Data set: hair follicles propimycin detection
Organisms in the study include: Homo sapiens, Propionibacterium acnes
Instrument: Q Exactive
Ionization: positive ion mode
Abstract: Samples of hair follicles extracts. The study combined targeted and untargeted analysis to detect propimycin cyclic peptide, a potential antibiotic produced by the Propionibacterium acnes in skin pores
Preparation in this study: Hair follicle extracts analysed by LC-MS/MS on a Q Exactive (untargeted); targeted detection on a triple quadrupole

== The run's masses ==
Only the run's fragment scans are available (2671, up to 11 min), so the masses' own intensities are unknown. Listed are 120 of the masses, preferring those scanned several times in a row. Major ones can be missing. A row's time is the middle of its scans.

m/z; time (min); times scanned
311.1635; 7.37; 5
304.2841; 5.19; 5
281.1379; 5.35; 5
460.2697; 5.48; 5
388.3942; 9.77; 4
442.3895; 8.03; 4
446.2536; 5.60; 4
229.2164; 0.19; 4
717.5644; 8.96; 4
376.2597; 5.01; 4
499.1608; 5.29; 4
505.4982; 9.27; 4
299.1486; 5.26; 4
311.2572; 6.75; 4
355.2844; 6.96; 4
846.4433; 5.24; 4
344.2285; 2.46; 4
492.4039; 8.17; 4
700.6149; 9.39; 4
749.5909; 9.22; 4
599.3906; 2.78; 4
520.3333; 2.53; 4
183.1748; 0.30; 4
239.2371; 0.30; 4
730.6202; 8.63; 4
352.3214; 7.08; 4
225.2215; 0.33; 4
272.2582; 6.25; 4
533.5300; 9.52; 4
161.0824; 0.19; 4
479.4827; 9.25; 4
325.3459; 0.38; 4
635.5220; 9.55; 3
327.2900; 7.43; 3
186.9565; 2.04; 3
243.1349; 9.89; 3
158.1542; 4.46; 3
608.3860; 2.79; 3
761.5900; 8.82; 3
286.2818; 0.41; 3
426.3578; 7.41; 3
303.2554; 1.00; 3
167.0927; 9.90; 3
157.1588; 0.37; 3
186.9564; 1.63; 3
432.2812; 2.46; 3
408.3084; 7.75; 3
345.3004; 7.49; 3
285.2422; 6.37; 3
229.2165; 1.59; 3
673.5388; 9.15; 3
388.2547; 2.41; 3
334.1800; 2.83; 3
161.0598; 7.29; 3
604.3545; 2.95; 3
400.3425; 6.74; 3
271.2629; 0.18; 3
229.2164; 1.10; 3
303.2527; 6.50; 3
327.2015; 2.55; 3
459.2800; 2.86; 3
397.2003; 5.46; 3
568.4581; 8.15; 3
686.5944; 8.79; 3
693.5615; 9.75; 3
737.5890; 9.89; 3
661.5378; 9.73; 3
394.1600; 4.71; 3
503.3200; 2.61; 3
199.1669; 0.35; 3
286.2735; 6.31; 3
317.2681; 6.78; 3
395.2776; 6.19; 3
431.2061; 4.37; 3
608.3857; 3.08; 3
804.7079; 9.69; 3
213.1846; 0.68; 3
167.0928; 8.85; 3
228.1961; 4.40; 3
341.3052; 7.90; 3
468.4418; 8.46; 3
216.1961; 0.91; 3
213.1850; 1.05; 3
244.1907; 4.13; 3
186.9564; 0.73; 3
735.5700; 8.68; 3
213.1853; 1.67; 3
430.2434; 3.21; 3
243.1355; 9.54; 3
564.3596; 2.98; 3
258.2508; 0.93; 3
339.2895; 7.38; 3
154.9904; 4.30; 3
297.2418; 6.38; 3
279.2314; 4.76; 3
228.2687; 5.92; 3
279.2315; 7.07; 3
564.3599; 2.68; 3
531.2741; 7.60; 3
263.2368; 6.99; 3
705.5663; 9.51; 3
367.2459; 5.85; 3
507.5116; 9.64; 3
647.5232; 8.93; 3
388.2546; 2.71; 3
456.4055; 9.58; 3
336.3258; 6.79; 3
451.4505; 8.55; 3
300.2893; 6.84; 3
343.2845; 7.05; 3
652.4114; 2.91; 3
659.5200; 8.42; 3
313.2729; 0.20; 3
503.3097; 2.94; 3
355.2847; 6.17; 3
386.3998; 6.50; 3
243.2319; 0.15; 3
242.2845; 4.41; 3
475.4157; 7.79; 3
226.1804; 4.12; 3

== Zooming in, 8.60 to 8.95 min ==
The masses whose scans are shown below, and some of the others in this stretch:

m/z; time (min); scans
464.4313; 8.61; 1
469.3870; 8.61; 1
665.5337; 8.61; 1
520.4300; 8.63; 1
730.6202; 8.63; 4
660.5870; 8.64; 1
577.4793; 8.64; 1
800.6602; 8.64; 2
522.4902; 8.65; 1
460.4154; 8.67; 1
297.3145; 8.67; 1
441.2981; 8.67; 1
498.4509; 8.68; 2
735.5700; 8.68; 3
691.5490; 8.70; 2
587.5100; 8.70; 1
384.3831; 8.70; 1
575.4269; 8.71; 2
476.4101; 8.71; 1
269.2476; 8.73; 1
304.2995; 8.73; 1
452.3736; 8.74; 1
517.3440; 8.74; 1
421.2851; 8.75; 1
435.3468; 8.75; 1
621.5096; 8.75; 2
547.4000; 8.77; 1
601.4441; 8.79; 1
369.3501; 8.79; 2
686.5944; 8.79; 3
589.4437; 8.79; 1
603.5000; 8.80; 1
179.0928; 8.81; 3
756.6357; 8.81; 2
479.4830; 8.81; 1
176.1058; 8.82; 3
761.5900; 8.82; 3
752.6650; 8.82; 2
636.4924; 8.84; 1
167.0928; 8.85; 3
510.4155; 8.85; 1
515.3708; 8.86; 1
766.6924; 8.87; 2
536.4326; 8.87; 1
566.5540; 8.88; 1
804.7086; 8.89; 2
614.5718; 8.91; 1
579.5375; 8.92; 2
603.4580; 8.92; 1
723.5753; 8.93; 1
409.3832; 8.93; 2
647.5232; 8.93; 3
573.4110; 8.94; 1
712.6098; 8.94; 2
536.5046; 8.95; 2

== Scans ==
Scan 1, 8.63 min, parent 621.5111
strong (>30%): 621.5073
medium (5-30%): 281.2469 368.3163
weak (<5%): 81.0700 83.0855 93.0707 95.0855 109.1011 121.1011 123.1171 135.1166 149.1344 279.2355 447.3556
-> Ion formula probably C38H69O6+.
Fragment ions: 81.0700 = C6H9+ | 83.0855 = C6H11+ | 93.0707 = C7H9+ | 95.0855 = C7H11+ | 109.1011 = C8H13+ | 281.2469 = C18H33O2+ | 621.5073 = C38H69O6+ (precursor)

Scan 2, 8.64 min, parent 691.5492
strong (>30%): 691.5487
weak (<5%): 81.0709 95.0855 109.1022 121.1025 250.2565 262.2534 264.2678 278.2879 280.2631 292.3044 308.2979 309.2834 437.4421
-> Small ions: 109.1022 C8H13+, 95.0855 C7H11+, 81.0709 C6H9+.

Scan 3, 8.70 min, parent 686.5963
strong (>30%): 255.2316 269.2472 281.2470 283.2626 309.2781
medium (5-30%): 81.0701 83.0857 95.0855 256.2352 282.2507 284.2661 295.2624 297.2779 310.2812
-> Small ions: 95.0855 C7H11+, 83.0857 C6H11+, 81.0701 C6H9+. Candidate ion formulas, none certain: C40H80NO7+ 0.22.

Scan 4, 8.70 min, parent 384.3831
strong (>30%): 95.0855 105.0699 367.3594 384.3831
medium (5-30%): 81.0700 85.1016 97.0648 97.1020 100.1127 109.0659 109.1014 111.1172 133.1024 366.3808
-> Ion C24H50NO2+, likely [M+H]+ of C24H49NO2; structure open.
Ranked candidates for C24H49NO2 [M+H]+: 25% NAE 22:0, CCCCCCCCCCCCCCCCCCCCCC(=O)NCCO | 75% not listed
Fragment ions: 81.0700 = C6H9+ | 85.1016 = C6H13+ | 95.0855 = C7H11+ | 97.0648 = C6H9O+ | 97.1020 = C7H13+ | 100.1127 = C6H14N+ | 105.0699 = C8H9+ | 109.0659 = C7H9O+ | 109.1014 = C8H13+ | 111.1172 = C8H15+ | 367.3594 = C24H47O2+ | 384.3831 = C24H50NO2+ (precursor)

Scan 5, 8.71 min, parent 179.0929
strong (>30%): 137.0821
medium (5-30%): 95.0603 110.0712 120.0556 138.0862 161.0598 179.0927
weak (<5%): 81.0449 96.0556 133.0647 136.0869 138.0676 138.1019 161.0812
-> Ion C8H11N4O+, likely [M+H]+ of C8H10N4O; structure open.
Fragment ions: 95.0603 = C5H7N2+ | 96.0556 = C4H6N3+ | 110.0712 = C5H8N3+ | 120.0556 = C6H6N3+ | 137.0821 = C6H9N4+ | 161.0812 = C8H9N4+ | 179.0927 = C8H11N4O+ (precursor)

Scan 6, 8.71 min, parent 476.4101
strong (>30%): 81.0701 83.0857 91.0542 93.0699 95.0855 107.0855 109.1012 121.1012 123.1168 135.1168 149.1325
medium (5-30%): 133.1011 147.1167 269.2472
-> Ion C30H54NO3+, likely [M+NH4]+ of C30H50O3; structure open.
Fragment ions: 81.0701 = C6H9+ | 83.0857 = C6H11+ | 91.0542 = C7H7+ | 93.0699 = C7H9+ | 95.0855 = C7H11+ | 107.0855 = C8H11+ | 109.1012 = C8H13+ | 133.1011 = C10H13+ | 147.1167 = C11H15+ | 149.1325 = C11H17+ | 269.2472 = C17H33O2+

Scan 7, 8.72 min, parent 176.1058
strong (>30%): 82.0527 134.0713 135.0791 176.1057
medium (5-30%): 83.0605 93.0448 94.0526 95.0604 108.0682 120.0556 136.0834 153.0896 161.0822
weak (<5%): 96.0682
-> Unknown.

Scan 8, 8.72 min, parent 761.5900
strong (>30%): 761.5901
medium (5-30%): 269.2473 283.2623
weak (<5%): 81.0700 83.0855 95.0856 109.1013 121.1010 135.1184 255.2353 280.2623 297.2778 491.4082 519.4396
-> Small ions: 109.1013 C8H13+, 95.0856 C7H11+, 83.0855 C6H11+, 81.0700 C6H9+.

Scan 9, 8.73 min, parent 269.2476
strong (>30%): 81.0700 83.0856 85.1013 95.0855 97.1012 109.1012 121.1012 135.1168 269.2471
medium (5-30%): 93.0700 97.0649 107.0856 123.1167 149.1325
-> Composition C17H33O2+; not identified further.
Fragment ions: 81.0700 = C6H9+ | 83.0856 = C6H11+ | 85.1013 = C6H13+ | 93.0700 = C7H9+ | 95.0855 = C7H11+ | 97.0649 = C6H9O+ | 97.1012 = C7H13+ | 107.0856 = C8H11+ | 109.1012 = C8H13+ | 269.2471 = C17H33O2+ (precursor)

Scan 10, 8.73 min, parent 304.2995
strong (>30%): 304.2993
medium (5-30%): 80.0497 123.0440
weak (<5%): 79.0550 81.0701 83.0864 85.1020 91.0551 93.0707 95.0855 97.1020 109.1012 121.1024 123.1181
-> Likely Cetylpyridinium, CCCCCCCCCCCCCCCC[n+]1ccccc1 or a close isomer (C21H38N, [M]+). Class: Pyridines and derivatives.
Fragment ions: 79.0550 = C6H7+ | 80.0497 = C5H6N+ | 81.0701 = C6H9+ | 83.0864 = C6H11+ | 85.1020 = C6H13+ | 91.0551 = C7H7+ | 93.0707 = C7H9+ | 95.0855 = C7H11+ | 97.1020 = C7H13+ | 109.1012 = C8H13+ | 304.2993 = C21H38N+ (precursor)

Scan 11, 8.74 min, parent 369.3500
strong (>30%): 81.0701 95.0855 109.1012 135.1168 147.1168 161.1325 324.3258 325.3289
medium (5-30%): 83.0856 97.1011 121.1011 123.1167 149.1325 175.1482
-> Small ions: 161.1325 C12H17+, 149.1325 C11H17+, 147.1168 C11H15+, 109.1012 C8H13+, 97.1011 C7H13+, 95.0855 C7H11+, 83.0856 C6H11+, 81.0701 C6H9+.

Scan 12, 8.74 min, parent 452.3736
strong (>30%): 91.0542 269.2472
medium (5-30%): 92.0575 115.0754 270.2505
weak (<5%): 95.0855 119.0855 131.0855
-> Ion C27H50NO4+, likely [M+NH4]+ of C27H46O4; structure open. Class: Benzene and substituted derivatives.
Fragment ions: 91.0542 = C7H7+ | 115.0754 = C6H11O2+ | 131.0855 = C10H11+ | 269.2472 = C17H33O2+

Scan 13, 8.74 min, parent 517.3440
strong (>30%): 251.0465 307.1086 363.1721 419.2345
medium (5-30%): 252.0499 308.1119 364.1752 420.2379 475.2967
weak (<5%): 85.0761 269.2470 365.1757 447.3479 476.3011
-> Ion C31H50O4P+, likely [M+H]+ of C31H49O4P; structure open. Class: Organic phosphoric acids and derivatives.
Ranked candidates for C31H49O4P [M+H]+: 14% CC(C)OP(=O)(Oc1ccc(C(C)(C)C)cc1C(C)(C)C)Oc1ccc(C(C)(C)C)cc1C(C)(C)C (in silico) | 6% CCCOP(=O)(Oc1ccc(C(C)(C)C)cc1C(C)(C)C)Oc1ccc(C(C)(C)C)cc1C(C)(C)C (in silico) | 80% not listed
Fragment ions: 251.0465 = C12H12O4P+ | 307.1086 = C16H20O4P+ | 363.1721 = C20H28O4P+ | 419.2345 = C24H36O4P+ | 475.2967 = C28H44O4P+

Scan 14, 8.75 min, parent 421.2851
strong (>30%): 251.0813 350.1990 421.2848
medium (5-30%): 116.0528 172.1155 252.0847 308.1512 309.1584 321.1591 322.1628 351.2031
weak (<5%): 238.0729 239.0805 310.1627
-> Ion C27H37N2O2+, likely [M+H]+ of C27H36N2O2; structure open. Class: Anthracenes.
Ranked candidates for C27H36N2O2 [M+H]+: 10% 1-(2-ethylhexylamino)-4-(pentylamino)anthracene-9,10-dione, CCCCCNc1ccc(NCC(CC)CCCC)c2c1C(=O)c1ccccc1C2=O | 9% CCCCCCCCNc1ccc(NCCCCC)c2c1C(=O)c1ccccc1C2=O (in silico) | 9% CCCCC(CC)CNc1ccc(NCCC(C)C)c2c1C(=O)c1ccccc1C2=O | 72% not listed
Fragment ions: 251.0813 = C15H11N2O2+ | 308.1512 = C19H20N2O2+• | 309.1584 = C19H21N2O2+ | 321.1591 = C20H21N2O2+ | 350.1990 = C22H26N2O2+• | 421.2848 = C27H37N2O2+ (precursor)

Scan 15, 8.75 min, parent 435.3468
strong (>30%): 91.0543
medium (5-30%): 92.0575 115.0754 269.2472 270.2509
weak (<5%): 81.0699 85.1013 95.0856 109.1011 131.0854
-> Comes out with scan 12, and the two masses fit one molecule, C27H46O4, as [M+NH4]+ there and [M+H]+ here. That would make the ion C27H47O4+.
Fragment ions: 91.0543 = C7H7+ | 95.0856 = C7H11+ | 115.0754 = C6H11O2+ | 269.2472 = C17H33O2+

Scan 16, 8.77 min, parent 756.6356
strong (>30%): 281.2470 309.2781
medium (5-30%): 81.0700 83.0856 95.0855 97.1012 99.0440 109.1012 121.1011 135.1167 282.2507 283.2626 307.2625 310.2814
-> Candidate ion formulas, none certain: C44H86NO8+ 0.63. If right, neutral C44H85NO8, [M+H]+. Assuming C44H86NO8+: assigned product ions: 309.2781 C20H37O2+, 307.2625 C20H35O2+, 283.2626 C18H35O2+, 281.2470 C18H33O2+, 109.1012 C8H13+, 99.0440 C5H7O2+, 97.1012 C7H13+, 95.0855 C7H11+, 83.0856 C6H11+, 81.0700 C6H9+.

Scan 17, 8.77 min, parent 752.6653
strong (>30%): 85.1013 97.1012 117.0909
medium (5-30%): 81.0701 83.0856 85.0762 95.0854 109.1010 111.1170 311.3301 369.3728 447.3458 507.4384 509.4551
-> Ion C42H90NO9+, likely [M+NH4]+ of C42H86O9; structure open. Class: Organooxygen compounds.
Ranked candidates for C42H86O9 [M+NH4]+: 20% CCCCCCCCCCCCCCCCCCOCC(C)OCC(C)OCC(C)OCC(C)OCC(C)OCC(C)OCC(C)OCC(C)O (in silico) | 80% not listed
Fragment ions: 81.0701 = C6H9+ | 83.0856 = C6H11+ | 85.1013 = C6H13+ | 95.0854 = C7H11+ | 97.1012 = C7H13+ | 109.1010 = C8H13+ | 111.1170 = C8H15+ | 117.0909 = C6H13O2+ | 311.3301 = C21H43O+ | 369.3728 = C24H49O2+

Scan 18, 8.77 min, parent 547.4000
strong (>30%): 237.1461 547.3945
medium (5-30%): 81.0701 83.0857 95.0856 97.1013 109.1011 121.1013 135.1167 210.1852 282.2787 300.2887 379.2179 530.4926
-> Small ions: 109.1011 C8H13+, 97.1013 C7H13+, 95.0856 C7H11+, 83.0857 C6H11+, 81.0701 C6H9+.

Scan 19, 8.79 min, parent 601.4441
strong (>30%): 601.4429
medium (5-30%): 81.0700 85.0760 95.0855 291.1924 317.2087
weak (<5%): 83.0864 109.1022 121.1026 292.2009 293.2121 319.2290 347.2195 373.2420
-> Ion formula probably C35H62NaO6+.
Fragment ions: 81.0700 = C6H9+ | 83.0864 = C6H11+ | 95.0855 = C7H11+ | 109.1022 = C8H13+ | 291.1924 = C16H28NaO3+ | 293.2121 = C18H29O3+ | 317.2087 = C18H30NaO3+ | 319.2290 = C20H31O3+ | 601.4429 = C35H62NaO6+ (precursor)

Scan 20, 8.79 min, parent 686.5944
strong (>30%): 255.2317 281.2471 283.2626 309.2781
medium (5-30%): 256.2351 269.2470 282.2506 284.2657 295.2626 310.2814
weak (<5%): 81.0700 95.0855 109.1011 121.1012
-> Candidate ion formulas, none certain: C40H80NO7+ 0.49.

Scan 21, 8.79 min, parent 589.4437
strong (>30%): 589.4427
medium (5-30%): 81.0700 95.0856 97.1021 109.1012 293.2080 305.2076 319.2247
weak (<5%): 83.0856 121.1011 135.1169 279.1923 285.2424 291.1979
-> Ion formula probably C34H62NaO6+.
Fragment ions: 81.0700 = C6H9+ | 83.0856 = C6H11+ | 95.0856 = C7H11+ | 97.1021 = C7H13+ | 109.1012 = C8H13+ | 279.1923 = C15H28NaO3+ | 285.2424 = C17H33O3+ | 293.2080 = C16H30NaO3+ | 305.2076 = C17H30NaO3+ | 319.2247 = C18H32NaO3+ | 589.4427 = C34H62NaO6+ (precursor)

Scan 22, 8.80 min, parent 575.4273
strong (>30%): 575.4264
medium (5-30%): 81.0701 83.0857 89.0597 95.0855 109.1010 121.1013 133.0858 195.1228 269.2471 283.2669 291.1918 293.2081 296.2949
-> Ion formula probably C33H60NaO6+.
Fragment ions: 81.0701 = C6H9+ | 83.0857 = C6H11+ | 95.0855 = C7H11+ | 109.1010 = C8H13+ | 195.1228 = C8H19O5+ | 269.2471 = C17H33O2+ | 291.1918 = C16H28NaO3+ | 293.2081 = C16H30NaO3+ | 575.4264 = C33H60NaO6+ (precursor)

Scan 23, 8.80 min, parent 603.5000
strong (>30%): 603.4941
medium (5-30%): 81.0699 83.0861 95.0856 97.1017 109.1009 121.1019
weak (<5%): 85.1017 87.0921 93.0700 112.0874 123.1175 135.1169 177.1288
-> Ion formula probably C36H68NaO5+.
Fragment ions: 81.0699 = C6H9+ | 83.0861 = C6H11+ | 85.1017 = C6H13+ | 93.0700 = C7H9+ | 95.0856 = C7H11+ | 97.1017 = C7H13+ | 109.1009 = C8H13+ | 603.4941 = C36H68NaO5+ (precursor)

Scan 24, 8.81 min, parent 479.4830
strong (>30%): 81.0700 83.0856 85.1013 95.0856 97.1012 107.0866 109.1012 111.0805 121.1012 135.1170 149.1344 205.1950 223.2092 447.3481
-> Ion C32H63O2+, likely [M+H]+ of C32H62O2; structure open.
Fragment ions: 81.0700 = C6H9+ | 83.0856 = C6H11+ | 85.1013 = C6H13+ | 95.0856 = C7H11+ | 97.1012 = C7H13+ | 107.0866 = C8H11+ | 109.1012 = C8H13+ | 111.0805 = C7H11O+ | 205.1950 = C15H25+

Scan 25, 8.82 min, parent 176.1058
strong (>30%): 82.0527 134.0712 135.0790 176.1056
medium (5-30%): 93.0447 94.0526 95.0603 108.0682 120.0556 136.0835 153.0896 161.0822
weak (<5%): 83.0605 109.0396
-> Not annotated.

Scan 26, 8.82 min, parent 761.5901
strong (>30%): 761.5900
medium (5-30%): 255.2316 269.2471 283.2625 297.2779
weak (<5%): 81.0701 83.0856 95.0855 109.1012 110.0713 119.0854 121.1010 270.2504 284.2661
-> Small ions: 119.0854 C9H11+, 109.1012 C8H13+, 95.0855 C7H11+, 83.0856 C6H11+, 81.0701 C6H9+.

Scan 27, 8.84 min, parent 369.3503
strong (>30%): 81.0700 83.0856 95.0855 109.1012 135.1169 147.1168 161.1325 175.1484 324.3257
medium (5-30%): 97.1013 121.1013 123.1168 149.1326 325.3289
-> Small ions: 161.1325 C12H17+, 149.1326 C11H17+, 147.1168 C11H15+, 109.1012 C8H13+, 97.1013 C7H13+, 95.0855 C7H11+, 83.0856 C6H11+, 81.0700 C6H9+.

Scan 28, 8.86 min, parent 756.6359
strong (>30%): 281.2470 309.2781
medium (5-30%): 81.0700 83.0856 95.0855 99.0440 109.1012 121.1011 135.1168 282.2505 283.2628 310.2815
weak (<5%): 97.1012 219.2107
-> Small ions: 109.1012 C8H13+, 95.0855 C7H11+, 83.0856 C6H11+, 81.0700 C6H9+.

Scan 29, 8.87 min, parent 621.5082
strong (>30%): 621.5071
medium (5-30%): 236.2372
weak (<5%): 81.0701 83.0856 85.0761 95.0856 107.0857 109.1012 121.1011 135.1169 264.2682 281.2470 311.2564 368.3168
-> Ion formula probably C38H69O6+.
Fragment ions: 81.0701 = C6H9+ | 83.0856 = C6H11+ | 95.0856 = C7H11+ | 107.0857 = C8H11+ | 109.1012 = C8H13+ | 281.2470 = C18H33O2+ | 311.2564 = C19H35O3+ | 621.5071 = C38H69O6+ (precursor)

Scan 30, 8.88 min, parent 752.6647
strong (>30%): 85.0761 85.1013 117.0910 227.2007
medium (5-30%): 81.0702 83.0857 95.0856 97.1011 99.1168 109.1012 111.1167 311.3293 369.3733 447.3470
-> Ion C42H90NO9+, likely [M+NH4]+ of C42H86O9; structure open.
Ranked candidates for C42H86O9 [M+NH4]+: 20% CCCCCCCCCCCCCCCCCCOCC(C)OCC(C)OCC(C)OCC(C)OCC(C)OCC(C)OCC(C)OCC(C)O (in silico) | 80% not listed
Fragment ions: 81.0702 = C6H9+ | 83.0857 = C6H11+ | 85.1013 = C6H13+ | 95.0856 = C7H11+ | 97.1011 = C7H13+ | 99.1168 = C7H15+ | 109.1012 = C8H13+ | 111.1167 = C8H15+ | 117.0910 = C6H13O2+ | 227.2007 = C14H27O2+ | 311.3293 = C21H43O+ | 369.3733 = C24H49O2+

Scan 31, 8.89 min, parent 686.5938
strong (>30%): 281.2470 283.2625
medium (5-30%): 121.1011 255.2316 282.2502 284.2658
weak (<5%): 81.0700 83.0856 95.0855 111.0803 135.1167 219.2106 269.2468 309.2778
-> Candidate ion formulas, none certain: C40H80NO7+ 0.73. Assuming C40H80NO7+: fragment formulas: 283.2625 C18H35O2+, 281.2470 C18H33O2+, 255.2316 C16H31O2+, 219.2106 C16H27+, 95.0855 C7H11+, 81.0700 C6H9+.

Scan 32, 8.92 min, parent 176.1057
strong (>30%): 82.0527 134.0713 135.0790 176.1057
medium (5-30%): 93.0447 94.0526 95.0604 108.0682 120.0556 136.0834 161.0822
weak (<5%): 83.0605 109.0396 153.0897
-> No confident match or formula.

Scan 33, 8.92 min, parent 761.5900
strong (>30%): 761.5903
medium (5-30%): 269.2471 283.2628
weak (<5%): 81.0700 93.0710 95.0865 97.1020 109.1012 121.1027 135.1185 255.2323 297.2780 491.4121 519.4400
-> Small ions: 109.1012 C8H13+, 97.1020 C7H13+, 95.0865 C7H11+, 81.0700 C6H9+.

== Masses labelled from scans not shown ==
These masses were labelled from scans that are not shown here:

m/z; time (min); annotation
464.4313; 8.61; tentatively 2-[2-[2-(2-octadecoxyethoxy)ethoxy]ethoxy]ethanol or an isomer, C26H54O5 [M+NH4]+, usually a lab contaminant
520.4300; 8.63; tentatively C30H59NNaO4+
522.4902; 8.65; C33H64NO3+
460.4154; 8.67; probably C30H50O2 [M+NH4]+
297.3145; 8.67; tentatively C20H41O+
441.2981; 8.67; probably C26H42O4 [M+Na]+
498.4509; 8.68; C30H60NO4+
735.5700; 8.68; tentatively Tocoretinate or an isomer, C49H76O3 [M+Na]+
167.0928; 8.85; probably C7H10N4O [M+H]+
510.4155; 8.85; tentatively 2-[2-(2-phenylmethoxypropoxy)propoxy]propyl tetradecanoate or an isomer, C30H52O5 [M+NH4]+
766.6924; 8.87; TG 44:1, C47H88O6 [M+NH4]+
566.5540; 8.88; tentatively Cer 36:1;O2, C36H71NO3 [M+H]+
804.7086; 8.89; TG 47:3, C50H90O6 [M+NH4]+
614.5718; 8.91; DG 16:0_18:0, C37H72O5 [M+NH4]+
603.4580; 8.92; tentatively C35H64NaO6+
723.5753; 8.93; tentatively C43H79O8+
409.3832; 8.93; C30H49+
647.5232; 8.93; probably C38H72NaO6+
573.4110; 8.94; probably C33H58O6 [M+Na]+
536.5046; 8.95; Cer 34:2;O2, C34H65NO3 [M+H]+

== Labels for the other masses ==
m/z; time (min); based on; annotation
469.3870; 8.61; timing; probably [M+Na]+ of the molecule that gives 464.4313 (C26H54O5), usually a lab contaminant
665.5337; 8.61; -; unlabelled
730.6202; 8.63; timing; probably [M+NH4]+ of the molecule that gives 735.5700 (tentatively Tocoretinate or an isomer)
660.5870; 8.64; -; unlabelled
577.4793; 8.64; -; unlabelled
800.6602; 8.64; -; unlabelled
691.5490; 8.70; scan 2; unlabelled
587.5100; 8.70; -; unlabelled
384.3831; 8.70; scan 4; probably C24H49NO2 [M+H]+
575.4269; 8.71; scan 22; tentatively C33H60NaO6+
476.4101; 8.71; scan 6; probably C30H50O3 [M+NH4]+
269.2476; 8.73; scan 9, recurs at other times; C17H33O2+ (perhaps background, or a peak's tail)
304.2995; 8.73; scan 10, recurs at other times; likely Cetylpyridinium or an isomer, C21H38N [M]+, usually a lab contaminant (perhaps background, or a peak's tail)
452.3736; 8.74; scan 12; probably C27H46O4 [M+NH4]+
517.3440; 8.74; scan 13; probably C31H49O4P [M+H]+
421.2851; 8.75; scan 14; probably C27H36N2O2 [M+H]+
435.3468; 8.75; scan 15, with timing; probably [M+H]+ of the molecule that gives 452.3736 (C27H46O4)
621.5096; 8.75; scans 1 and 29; tentatively C38H69O6+
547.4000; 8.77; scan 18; unlabelled
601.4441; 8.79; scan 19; tentatively C35H62NaO6+
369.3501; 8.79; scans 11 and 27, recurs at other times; unlabelled (perhaps background, or a peak's tail)
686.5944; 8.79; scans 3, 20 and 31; unlabelled
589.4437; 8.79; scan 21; tentatively C34H62NaO6+
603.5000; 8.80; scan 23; tentatively C36H68NaO5+
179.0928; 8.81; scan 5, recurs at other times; probably C8H10N4O [M+H]+ (perhaps background, or a peak's tail)
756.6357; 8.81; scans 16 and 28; unlabelled
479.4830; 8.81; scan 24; probably C32H62O2 [M+H]+
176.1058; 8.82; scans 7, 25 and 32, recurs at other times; unlabelled (perhaps background, or a peak's tail)
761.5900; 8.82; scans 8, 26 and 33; unlabelled
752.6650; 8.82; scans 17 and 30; probably C42H86O9 [M+NH4]+
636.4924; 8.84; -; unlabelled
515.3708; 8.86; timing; probably [M+Na]+ of the molecule that gives 510.4155 (C30H52O5)
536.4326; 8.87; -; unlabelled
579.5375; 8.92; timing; probably [M+H-H2O]+ of the molecule that gives 614.5718 (DG 16:0_18:0)
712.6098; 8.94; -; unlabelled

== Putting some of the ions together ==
- At 8.61 min, 2 masses probably come from one molecule, tentatively 2-[2-[2-(2-octadecoxyethoxy)ethoxy]ethoxy]ethanol or an isomer (C26H54O5), usually a lab contaminant: 464.4313 [M+NH4]+ and 469.3870 [M+Na]+.
- At 8.68 min, 2 masses probably come from one molecule, tentatively Tocoretinate or an isomer (C49H76O3): 735.5700 [M+Na]+ and 730.6202 [M+NH4]+.
- At 8.74 min, 2 masses probably come from one molecule, C27H46O4: 452.3736 [M+NH4]+ and 435.3468 [M+H]+.
- At 8.85 min, 2 masses probably come from one molecule, tentatively 2-[2-(2-phenylmethoxypropoxy)propoxy]propyl tetradecanoate or an isomer (C30H52O5): 510.4155 [M+NH4]+ and 515.3708 [M+Na]+.
- At 8.91 min, 2 masses probably come from one molecule, DG 16:0_18:0 (C37H72O5): 614.5718 [M+NH4]+ and 579.5375 [M+H-H2O]+.